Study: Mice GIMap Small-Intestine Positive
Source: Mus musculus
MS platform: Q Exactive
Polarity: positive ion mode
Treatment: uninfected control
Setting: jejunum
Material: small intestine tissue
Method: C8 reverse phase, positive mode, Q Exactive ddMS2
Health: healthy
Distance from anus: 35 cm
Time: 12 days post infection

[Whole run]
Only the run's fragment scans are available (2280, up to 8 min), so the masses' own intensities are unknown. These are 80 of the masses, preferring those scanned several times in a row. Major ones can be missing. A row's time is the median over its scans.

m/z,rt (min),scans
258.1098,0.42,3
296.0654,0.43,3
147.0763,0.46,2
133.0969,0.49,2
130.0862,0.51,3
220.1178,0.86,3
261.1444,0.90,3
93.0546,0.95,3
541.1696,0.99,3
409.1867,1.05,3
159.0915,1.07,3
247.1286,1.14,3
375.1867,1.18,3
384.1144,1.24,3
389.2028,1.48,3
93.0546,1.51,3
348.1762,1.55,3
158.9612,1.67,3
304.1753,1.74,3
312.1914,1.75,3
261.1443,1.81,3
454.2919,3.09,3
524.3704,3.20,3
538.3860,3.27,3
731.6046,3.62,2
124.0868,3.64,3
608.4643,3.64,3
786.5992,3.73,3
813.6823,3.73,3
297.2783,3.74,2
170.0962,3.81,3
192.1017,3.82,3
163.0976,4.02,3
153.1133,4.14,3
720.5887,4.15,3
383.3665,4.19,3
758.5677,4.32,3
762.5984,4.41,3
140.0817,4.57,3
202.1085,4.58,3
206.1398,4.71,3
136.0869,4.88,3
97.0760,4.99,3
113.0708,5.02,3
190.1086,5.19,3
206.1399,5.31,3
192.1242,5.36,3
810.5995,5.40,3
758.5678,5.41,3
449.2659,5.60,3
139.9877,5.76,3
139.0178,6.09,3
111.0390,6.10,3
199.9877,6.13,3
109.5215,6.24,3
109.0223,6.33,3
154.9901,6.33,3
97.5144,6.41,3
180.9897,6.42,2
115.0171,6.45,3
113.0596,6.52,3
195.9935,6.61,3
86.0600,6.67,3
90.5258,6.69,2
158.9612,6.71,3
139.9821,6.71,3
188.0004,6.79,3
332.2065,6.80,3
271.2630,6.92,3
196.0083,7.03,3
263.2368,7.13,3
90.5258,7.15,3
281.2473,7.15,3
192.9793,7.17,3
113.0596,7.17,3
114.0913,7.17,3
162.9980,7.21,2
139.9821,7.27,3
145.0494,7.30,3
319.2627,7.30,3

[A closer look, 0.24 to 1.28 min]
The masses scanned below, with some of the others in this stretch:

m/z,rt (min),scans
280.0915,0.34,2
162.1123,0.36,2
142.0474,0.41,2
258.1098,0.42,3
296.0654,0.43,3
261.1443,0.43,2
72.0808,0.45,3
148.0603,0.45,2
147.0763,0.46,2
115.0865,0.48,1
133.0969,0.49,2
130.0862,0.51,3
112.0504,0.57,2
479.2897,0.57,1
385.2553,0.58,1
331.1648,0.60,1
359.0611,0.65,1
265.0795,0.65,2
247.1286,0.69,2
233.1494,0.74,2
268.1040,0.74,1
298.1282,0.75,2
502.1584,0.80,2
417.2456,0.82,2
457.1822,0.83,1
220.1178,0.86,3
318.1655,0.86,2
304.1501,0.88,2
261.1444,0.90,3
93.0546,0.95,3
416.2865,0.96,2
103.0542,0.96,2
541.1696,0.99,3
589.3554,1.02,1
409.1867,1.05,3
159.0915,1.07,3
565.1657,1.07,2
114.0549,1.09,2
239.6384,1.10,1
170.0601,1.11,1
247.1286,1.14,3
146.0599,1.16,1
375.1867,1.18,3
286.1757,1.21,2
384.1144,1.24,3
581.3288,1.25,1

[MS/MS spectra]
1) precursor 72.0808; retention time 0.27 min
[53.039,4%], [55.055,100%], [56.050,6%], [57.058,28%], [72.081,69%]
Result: Composition C4H10N+; not identified further. May be an in-source fragment. Estimated probability 1.00.
Annotated peaks:
- 72.081: C4H10N+ (precursor)
- 56.050: C3H6N+ (CH4 lost)
- 55.055: C4H7+ (NH3 lost)

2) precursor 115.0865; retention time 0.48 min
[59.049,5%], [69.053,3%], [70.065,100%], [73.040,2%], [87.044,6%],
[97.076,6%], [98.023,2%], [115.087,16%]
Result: Composition C5H11N2O+; not identified further. Estimated probability 1.00. Class: Carboxylic acids and derivatives.
Annotated peaks:
- 115.087: C5H11N2O+ (precursor)
- 97.076: C5H9N2+ (H2O lost)
- 70.065: C4H8N+ (CH3NO lost)
- 59.049: C3H7O+ (C2H4N2 lost)
Chance of each structure:
- 10% 3-aminopiperidin-2-one, NC1CCCNC1=O as [M+H]+
- 10% Ornithine, NCCCC(N)C(=O)O as [M+H-H2O]+
- 80% something else

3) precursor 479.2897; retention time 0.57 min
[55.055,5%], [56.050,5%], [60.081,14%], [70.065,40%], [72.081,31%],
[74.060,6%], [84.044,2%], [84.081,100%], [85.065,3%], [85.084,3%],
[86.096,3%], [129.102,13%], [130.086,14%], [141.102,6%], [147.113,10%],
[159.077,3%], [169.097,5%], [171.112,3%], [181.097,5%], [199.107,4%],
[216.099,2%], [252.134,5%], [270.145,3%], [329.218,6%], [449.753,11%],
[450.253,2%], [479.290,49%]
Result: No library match. Tentative formulas, best first: C29H39N2O4+ 0.64. Top candidate: [M+H]+ of C29H38N2O4. If C29H39N2O4+: fragments: 199.107 C9H15N2O3+, 181.097 C9H13N2O2+, 169.097 C8H13N2O2+, 147.113 C6H15N2O2+, 141.102 C7H13N2O+, 130.086 C6H12NO2+, 129.102 C6H13N2O+, 84.081 C5H10N+, 74.060 C3H8NO+, 72.081 C4H10N+, 70.065 C4H8N+, 60.081 C3H10N+, 56.050 C3H6N+, 55.055 C4H7+.

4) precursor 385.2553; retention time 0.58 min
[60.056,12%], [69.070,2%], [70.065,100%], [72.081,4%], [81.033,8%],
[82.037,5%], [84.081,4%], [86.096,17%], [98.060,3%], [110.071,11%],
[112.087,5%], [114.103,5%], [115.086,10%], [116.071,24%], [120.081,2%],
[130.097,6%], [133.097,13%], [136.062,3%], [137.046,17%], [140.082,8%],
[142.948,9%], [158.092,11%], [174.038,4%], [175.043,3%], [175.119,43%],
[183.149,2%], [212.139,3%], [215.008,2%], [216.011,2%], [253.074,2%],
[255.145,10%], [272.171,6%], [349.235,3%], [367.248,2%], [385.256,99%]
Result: Level 3: C17H32N6O4 | [M+H]+ | CCC(C)C(N)C(=O)N1CCCC1C(=O)NC(CCCN=C(N)N)C(=O)O or isomer.
Annotated peaks:
- 385.256: C17H33N6O4+ (precursor)
- 349.235: C17H29N6O2+ (2 H2O lost)
- 272.171: C11H22N5O3+
- 255.145: C11H19N4O3+
- 212.139: C10H18N3O2+
- 183.149: C10H19N2O+
- 175.119: C6H15N4O2+
- 158.092: C6H12N3O2+
- 140.082: C6H10N3O+
- 130.097: C5H12N3O+
- 116.071: C5H10NO2+
- 115.086: C5H11N2O+
- 114.103: C5H12N3+
- 112.087: C5H10N3+
- 110.071: C5H8N3+
- 98.060: C5H8NO+
- 86.096: C5H12N+
- 84.081: C5H10N+
- 72.081: C4H10N+
- 70.065: C4H8N+

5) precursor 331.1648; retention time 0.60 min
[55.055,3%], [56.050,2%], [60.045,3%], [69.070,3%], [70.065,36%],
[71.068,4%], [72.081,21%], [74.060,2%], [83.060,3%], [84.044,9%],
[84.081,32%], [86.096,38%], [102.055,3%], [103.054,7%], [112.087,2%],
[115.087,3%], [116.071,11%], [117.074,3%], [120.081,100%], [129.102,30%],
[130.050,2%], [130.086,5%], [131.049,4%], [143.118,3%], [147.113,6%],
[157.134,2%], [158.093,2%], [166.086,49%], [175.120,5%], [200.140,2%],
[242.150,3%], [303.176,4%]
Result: Composition C18H23N2O4+; not identified further. Estimated probability 1.00. Class: Carboxylic acids and derivatives.
Annotated peaks:
- 166.086: C9H12NO2+
- 147.113: C6H15N2O2+
- 130.086: C6H12NO2+
- 129.102: C6H13N2O+
- 120.081: C8H10N+
- 116.071: C5H10NO2+
- 103.054: C8H7+
- 86.096: C5H12N+
- 84.081: C5H10N+
- 84.044: C4H6NO+
- 72.081: C4H10N+
- 70.065: C4H8N+

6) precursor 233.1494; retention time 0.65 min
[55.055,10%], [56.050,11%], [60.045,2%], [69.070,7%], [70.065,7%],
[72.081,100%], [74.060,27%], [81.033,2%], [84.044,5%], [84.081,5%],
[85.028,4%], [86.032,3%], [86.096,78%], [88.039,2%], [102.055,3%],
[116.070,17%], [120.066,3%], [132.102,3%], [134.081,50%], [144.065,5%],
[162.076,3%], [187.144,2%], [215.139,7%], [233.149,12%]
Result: Level 3: related to the [M+H]+ ion of ValylIsoleucine, CCC(C)C(NC(=O)C(N)C(C)C)C(=O)O, with +O -CH2 (+1.9793 Da). 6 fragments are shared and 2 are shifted. Ion C10H21N2O4+, neutral C10H20N2O4. Treat the relationship as a lead only.
Annotated peaks:
- 233.149: C10H21N2O4+ (precursor)
- 187.144: C9H19N2O2+ (CH2O2 lost)
- 134.081: C5H12NO3+ (C5H9NO lost)
- 132.102: C6H14NO2+
- 116.070: C5H10NO2+
- 86.096: C5H12N+
- 84.081: C5H10N+
- 74.060: C3H8NO+
- 72.081: C4H10N+
- 70.065: C4H8N+
- 55.055: C4H7+

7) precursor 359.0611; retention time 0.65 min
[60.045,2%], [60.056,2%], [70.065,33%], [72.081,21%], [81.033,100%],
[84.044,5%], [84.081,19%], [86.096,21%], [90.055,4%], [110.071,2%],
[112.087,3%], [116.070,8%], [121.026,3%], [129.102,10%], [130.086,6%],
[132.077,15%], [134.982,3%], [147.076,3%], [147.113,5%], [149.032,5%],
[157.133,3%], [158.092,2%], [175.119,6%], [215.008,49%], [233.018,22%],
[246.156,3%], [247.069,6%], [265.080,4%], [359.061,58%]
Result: [M+Na]+ of C11H17N2O8P; a weak lead is COP(=O)(O)OCC1OC(n2cc(C)c(=O)[nH]c2=O)CC1O or something close to it. Estimated probability 0.52.
Annotated peaks:
- 359.061: C11H17N2NaO8P+ (precursor)
- 149.032: C5H6N2NaO2+
- 147.113: C6H15N2O2+
- 130.086: C6H12NO2+
- 129.102: C6H13N2O+
- 116.070: C5H10NO2+
- 90.055: C3H8NO2+
- 86.096: C5H12N+
- 84.081: C5H10N+
- 84.044: C4H6NO+
- 81.033: C5H5O+
- 72.081: C4H10N+
- 70.065: C4H8N+
Chance of each structure for C11H17N2O8P [M+Na]+:
- 21% COP(=O)(O)OCC1OC(n2cc(C)c(=O)[nH]c2=O)CC1O
- 8% Cc1cn(C2CC(O)C(COCP(=O)(O)O)O2)c(=O)[nH]c1=O
- 4% Cc1cn(C2CC(O)C(C)(OCP(=O)(O)O)O2)c(=O)[nH]c1=O
- 67% something else

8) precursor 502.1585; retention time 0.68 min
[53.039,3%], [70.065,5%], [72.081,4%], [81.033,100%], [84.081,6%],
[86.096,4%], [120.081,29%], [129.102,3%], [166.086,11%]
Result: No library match. Tentative formulas, best first: C20H29N3O10P+ 0.27. By mass alone: 120.081 C8H10N+, 84.081 C5H10N+, 81.033 C5H5O+. Possible markers: 120.081 (phenylalanine immonium).

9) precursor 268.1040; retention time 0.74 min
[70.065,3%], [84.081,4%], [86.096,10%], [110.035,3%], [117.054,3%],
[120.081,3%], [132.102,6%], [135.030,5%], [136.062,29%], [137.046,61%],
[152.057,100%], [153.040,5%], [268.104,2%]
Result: C10H14N5O4+; most likely C10H13N5O4 as [M+H]+. No structure assigned. Estimated probability 0.98. Class: Purine nucleosides.
Annotated peaks:
- 268.104: C10H14N5O4+ (precursor)
- 153.040: C5H5N4O2+
- 152.057: C5H6N5O+
- 137.046: C5H5N4O+
- 136.062: C5H6N5+
- 135.030: C5H3N4O+
- 84.081: C5H10N+
Chance of each structure for C10H13N5O4 [M+H]+:
- 14% 2'-Deoxyguanosine, N=c1nc(O)c2ncn(C3CC(O)C(CO)O3)c2[nH]1
- 86% something else

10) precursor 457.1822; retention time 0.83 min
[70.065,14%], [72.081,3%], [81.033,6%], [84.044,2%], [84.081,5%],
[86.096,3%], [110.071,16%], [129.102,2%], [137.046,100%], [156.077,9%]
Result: Ion C21H25N6O6+; neutral C21H24N6O6, RDBE 13; structure open.
Annotated peaks:
- 156.077: C6H10N3O2+
- 137.046: C5H5N4O+
- 110.071: C5H8N3+
- 84.081: C5H10N+
- 81.033: C5H5O+
- 70.065: C4H8N+

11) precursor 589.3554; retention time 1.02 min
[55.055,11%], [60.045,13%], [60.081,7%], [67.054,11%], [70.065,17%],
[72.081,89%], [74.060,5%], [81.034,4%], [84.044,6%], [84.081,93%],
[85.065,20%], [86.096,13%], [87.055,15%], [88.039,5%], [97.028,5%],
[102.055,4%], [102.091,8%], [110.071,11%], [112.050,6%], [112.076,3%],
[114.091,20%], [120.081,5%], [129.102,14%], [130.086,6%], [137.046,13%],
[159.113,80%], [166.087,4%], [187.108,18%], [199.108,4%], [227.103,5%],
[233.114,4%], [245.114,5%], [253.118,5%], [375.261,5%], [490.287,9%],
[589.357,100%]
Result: Ion formula probably C26H49N6O9+. This ion alone may not settle the call. Estimated probability 0.70.
Annotated peaks:
- 589.357: C26H49N6O9+ (precursor)
- 490.287: C21H40N5O8+ (C5H9NO lost)
- 253.118: C12H17N2O4+
- 227.103: C11H11N6+
- 199.108: C9H15N2O3+
- 187.108: C8H15N2O3+
- 166.087: C9H12NO2+
- 159.113: C7H15N2O2+
- 137.046: C5H5N4O+
- 130.086: C6H12NO2+
- 129.102: C6H13N2O+
- 120.081: C8H10N+
- 114.091: C6H12NO+
- 112.050: C4H6N3O+
- 110.071: C5H8N3+
- 102.091: C5H12NO+
- 102.055: C4H8NO2+
- 97.028: C5H5O2+
- 88.039: C3H6NO2+
- 87.055: C3H7N2O+
- 86.096: C5H12N+
- 85.065: C5H9O+
- 84.081: C5H10N+
- 84.044: C4H6NO+
- 81.034: C5H5O+
- 74.060: C3H8NO+
- 72.081: C4H10N+
- 70.065: C4H8N+
- 67.054: C5H7+
- 60.081: C3H10N+
- 60.045: C2H6NO+
- 55.055: C4H7+

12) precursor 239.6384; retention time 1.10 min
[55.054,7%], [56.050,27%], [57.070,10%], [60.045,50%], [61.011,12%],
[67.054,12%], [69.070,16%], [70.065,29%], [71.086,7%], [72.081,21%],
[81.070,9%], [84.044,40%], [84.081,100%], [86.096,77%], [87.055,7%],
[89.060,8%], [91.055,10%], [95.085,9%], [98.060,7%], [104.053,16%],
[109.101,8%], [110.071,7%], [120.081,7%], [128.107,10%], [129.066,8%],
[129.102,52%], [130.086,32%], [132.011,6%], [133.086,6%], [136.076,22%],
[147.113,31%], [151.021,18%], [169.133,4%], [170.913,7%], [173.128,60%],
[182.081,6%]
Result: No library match. No confident formula.

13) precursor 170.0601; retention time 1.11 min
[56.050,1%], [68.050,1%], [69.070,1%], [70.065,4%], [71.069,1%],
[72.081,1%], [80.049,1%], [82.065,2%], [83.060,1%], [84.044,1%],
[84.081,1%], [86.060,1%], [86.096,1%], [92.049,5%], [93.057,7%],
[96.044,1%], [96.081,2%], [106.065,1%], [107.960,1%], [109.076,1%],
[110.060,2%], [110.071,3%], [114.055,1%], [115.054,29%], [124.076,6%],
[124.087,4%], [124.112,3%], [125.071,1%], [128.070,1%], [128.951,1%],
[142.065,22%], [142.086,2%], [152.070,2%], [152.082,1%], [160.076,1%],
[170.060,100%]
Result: Composition C11H8NO+; not identified further. Estimated probability 1.00.
Annotated peaks:
- 170.060: C11H8NO+ (precursor)
- 142.065: C10H8N+ (CO lost)
- 115.054: C9H7+ (C2HNO lost)

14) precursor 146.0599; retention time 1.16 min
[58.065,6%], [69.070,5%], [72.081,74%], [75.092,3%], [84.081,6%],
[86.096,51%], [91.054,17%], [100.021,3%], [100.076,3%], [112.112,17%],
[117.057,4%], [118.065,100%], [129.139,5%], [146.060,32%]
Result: Ion formula probably C9H8NO+.

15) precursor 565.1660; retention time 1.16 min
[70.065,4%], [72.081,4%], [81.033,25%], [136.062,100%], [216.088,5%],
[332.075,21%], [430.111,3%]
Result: C20H26N10O8P+; most likely C20H25N10O8P as [M+H]+. No structure assigned. Estimated probability 0.98. Class: Purine nucleotides.
Annotated peaks:
- 332.075: C10H15N5O6P+
- 136.062: C5H6N5+
- 81.033: C5H5O+
Chance of each structure for C20H25N10O8P [M+H]+:
- 26% dApdA, Nc1ncnc2c1ncn2C1CC(O)C(COP(=O)(O)OC2CC(n3cnc4c(N)ncnc43)OC2CO)O1
- 19% Nc1ncnc2c1ncn2C1CC(O)C(COP(=O)(O)OCC2OC(n3cnc4c(N)ncnc43)CC2O)O1
- 55% something else

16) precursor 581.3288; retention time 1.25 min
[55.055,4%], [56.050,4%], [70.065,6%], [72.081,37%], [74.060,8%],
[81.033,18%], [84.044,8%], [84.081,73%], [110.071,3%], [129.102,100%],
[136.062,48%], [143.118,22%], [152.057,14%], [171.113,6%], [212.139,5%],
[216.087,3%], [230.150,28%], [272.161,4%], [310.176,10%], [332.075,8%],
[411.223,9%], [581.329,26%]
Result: C27H45N6O8+; most likely C27H44N6O8 as [M+H]+. No structure assigned. Estimated probability 0.97. Class: Carboxylic acids and derivatives.
Annotated peaks:
- 581.329: C27H45N6O8+ (precursor)
- 411.223: C19H31N4O6+
- 310.176: C15H24N3O4+
- 272.161: C12H22N3O4+
- 230.150: C10H20N3O3+
- 212.139: C10H18N3O2+
- 171.113: C8H15N2O2+
- 152.057: C5H6N5O+
- 143.118: C7H15N2O+
- 136.062: C5H6N5+
- 129.102: C6H13N2O+
- 84.081: C5H10N+
- 84.044: C4H6NO+
- 81.033: C5H5O+
- 74.060: C3H8NO+
- 72.081: C4H10N+
- 70.065: C4H8N+
Chance of each structure for C27H44N6O8 [M+H]+:
- 17% CC(N)C(=O)NC(C(=O)NC(C(=O)NC(CCCCN)C(=O)NC(Cc1ccc(O)cc1)C(=O)O)C(C)O)C(C)C (in silico)
- 83% something else

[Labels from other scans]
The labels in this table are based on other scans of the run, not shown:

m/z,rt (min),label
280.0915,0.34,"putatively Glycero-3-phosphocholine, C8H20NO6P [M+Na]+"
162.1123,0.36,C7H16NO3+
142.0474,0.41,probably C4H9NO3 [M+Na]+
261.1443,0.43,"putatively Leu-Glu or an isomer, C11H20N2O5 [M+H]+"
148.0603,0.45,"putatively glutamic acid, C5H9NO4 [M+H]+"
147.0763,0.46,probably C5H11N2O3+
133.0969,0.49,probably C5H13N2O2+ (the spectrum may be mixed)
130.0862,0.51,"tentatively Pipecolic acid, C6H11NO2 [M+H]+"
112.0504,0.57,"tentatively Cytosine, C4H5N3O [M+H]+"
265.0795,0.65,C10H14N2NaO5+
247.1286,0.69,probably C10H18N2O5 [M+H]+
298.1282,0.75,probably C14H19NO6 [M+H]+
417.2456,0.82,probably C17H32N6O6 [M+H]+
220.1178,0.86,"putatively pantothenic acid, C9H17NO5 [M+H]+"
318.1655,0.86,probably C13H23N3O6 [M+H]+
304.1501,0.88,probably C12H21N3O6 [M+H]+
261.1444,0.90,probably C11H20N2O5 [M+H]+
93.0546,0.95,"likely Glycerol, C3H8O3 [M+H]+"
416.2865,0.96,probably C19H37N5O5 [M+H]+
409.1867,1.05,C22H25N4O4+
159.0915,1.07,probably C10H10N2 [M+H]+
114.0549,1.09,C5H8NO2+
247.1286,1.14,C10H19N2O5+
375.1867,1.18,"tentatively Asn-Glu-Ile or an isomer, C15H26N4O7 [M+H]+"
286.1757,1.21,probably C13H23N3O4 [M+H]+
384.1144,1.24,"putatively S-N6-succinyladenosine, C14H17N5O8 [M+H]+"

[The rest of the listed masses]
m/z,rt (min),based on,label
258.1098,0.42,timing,probably [M+H]+ of the molecule that gives 280.0915 (putatively Glycero-3-phosphocholine)
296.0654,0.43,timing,probably [M+K]+ of the molecule that gives 280.0915 (putatively Glycero-3-phosphocholine)
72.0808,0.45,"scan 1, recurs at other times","C4H10N+ (perhaps background, or a peak's tail)"
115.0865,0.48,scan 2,C5H11N2O+
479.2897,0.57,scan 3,unlabelled
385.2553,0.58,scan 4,"tentatively CCC(C)C(N)C(=O)N1CCCC1C(=O)NC(CCCN=C(N)N)C(=O)O or an isomer, C17H32N6O4 [M+H]+"
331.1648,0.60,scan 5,C18H23N2O4+
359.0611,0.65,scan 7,"tentatively COP(=O)(O)OCC1OC(n2cc(C)c(=O)[nH]c2=O)CC1O or an isomer, C11H17N2O8P [M+Na]+"
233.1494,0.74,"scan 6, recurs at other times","probably C10H20N2O4 [M+H]+ (perhaps background, or a peak's tail)"
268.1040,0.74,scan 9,probably C10H13N5O4 [M+H]+
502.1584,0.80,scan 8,unlabelled
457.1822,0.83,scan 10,C21H25N6O6+
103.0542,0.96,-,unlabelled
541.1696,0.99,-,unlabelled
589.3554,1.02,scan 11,tentatively C26H49N6O9+
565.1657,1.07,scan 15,probably C20H25N10O8P [M+H]+
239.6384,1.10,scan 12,unlabelled
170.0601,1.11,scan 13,C11H8NO+
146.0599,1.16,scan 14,tentatively C9H8NO+
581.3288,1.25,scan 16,probably C27H44N6O8 [M+H]+

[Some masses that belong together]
- At 0.34 min, 3 masses probably come from one molecule, putatively Glycero-3-phosphocholine (C8H20NO6P): 280.0915 [M+Na]+, 258.1098 [M+H]+ and 296.0654 [M+K]+.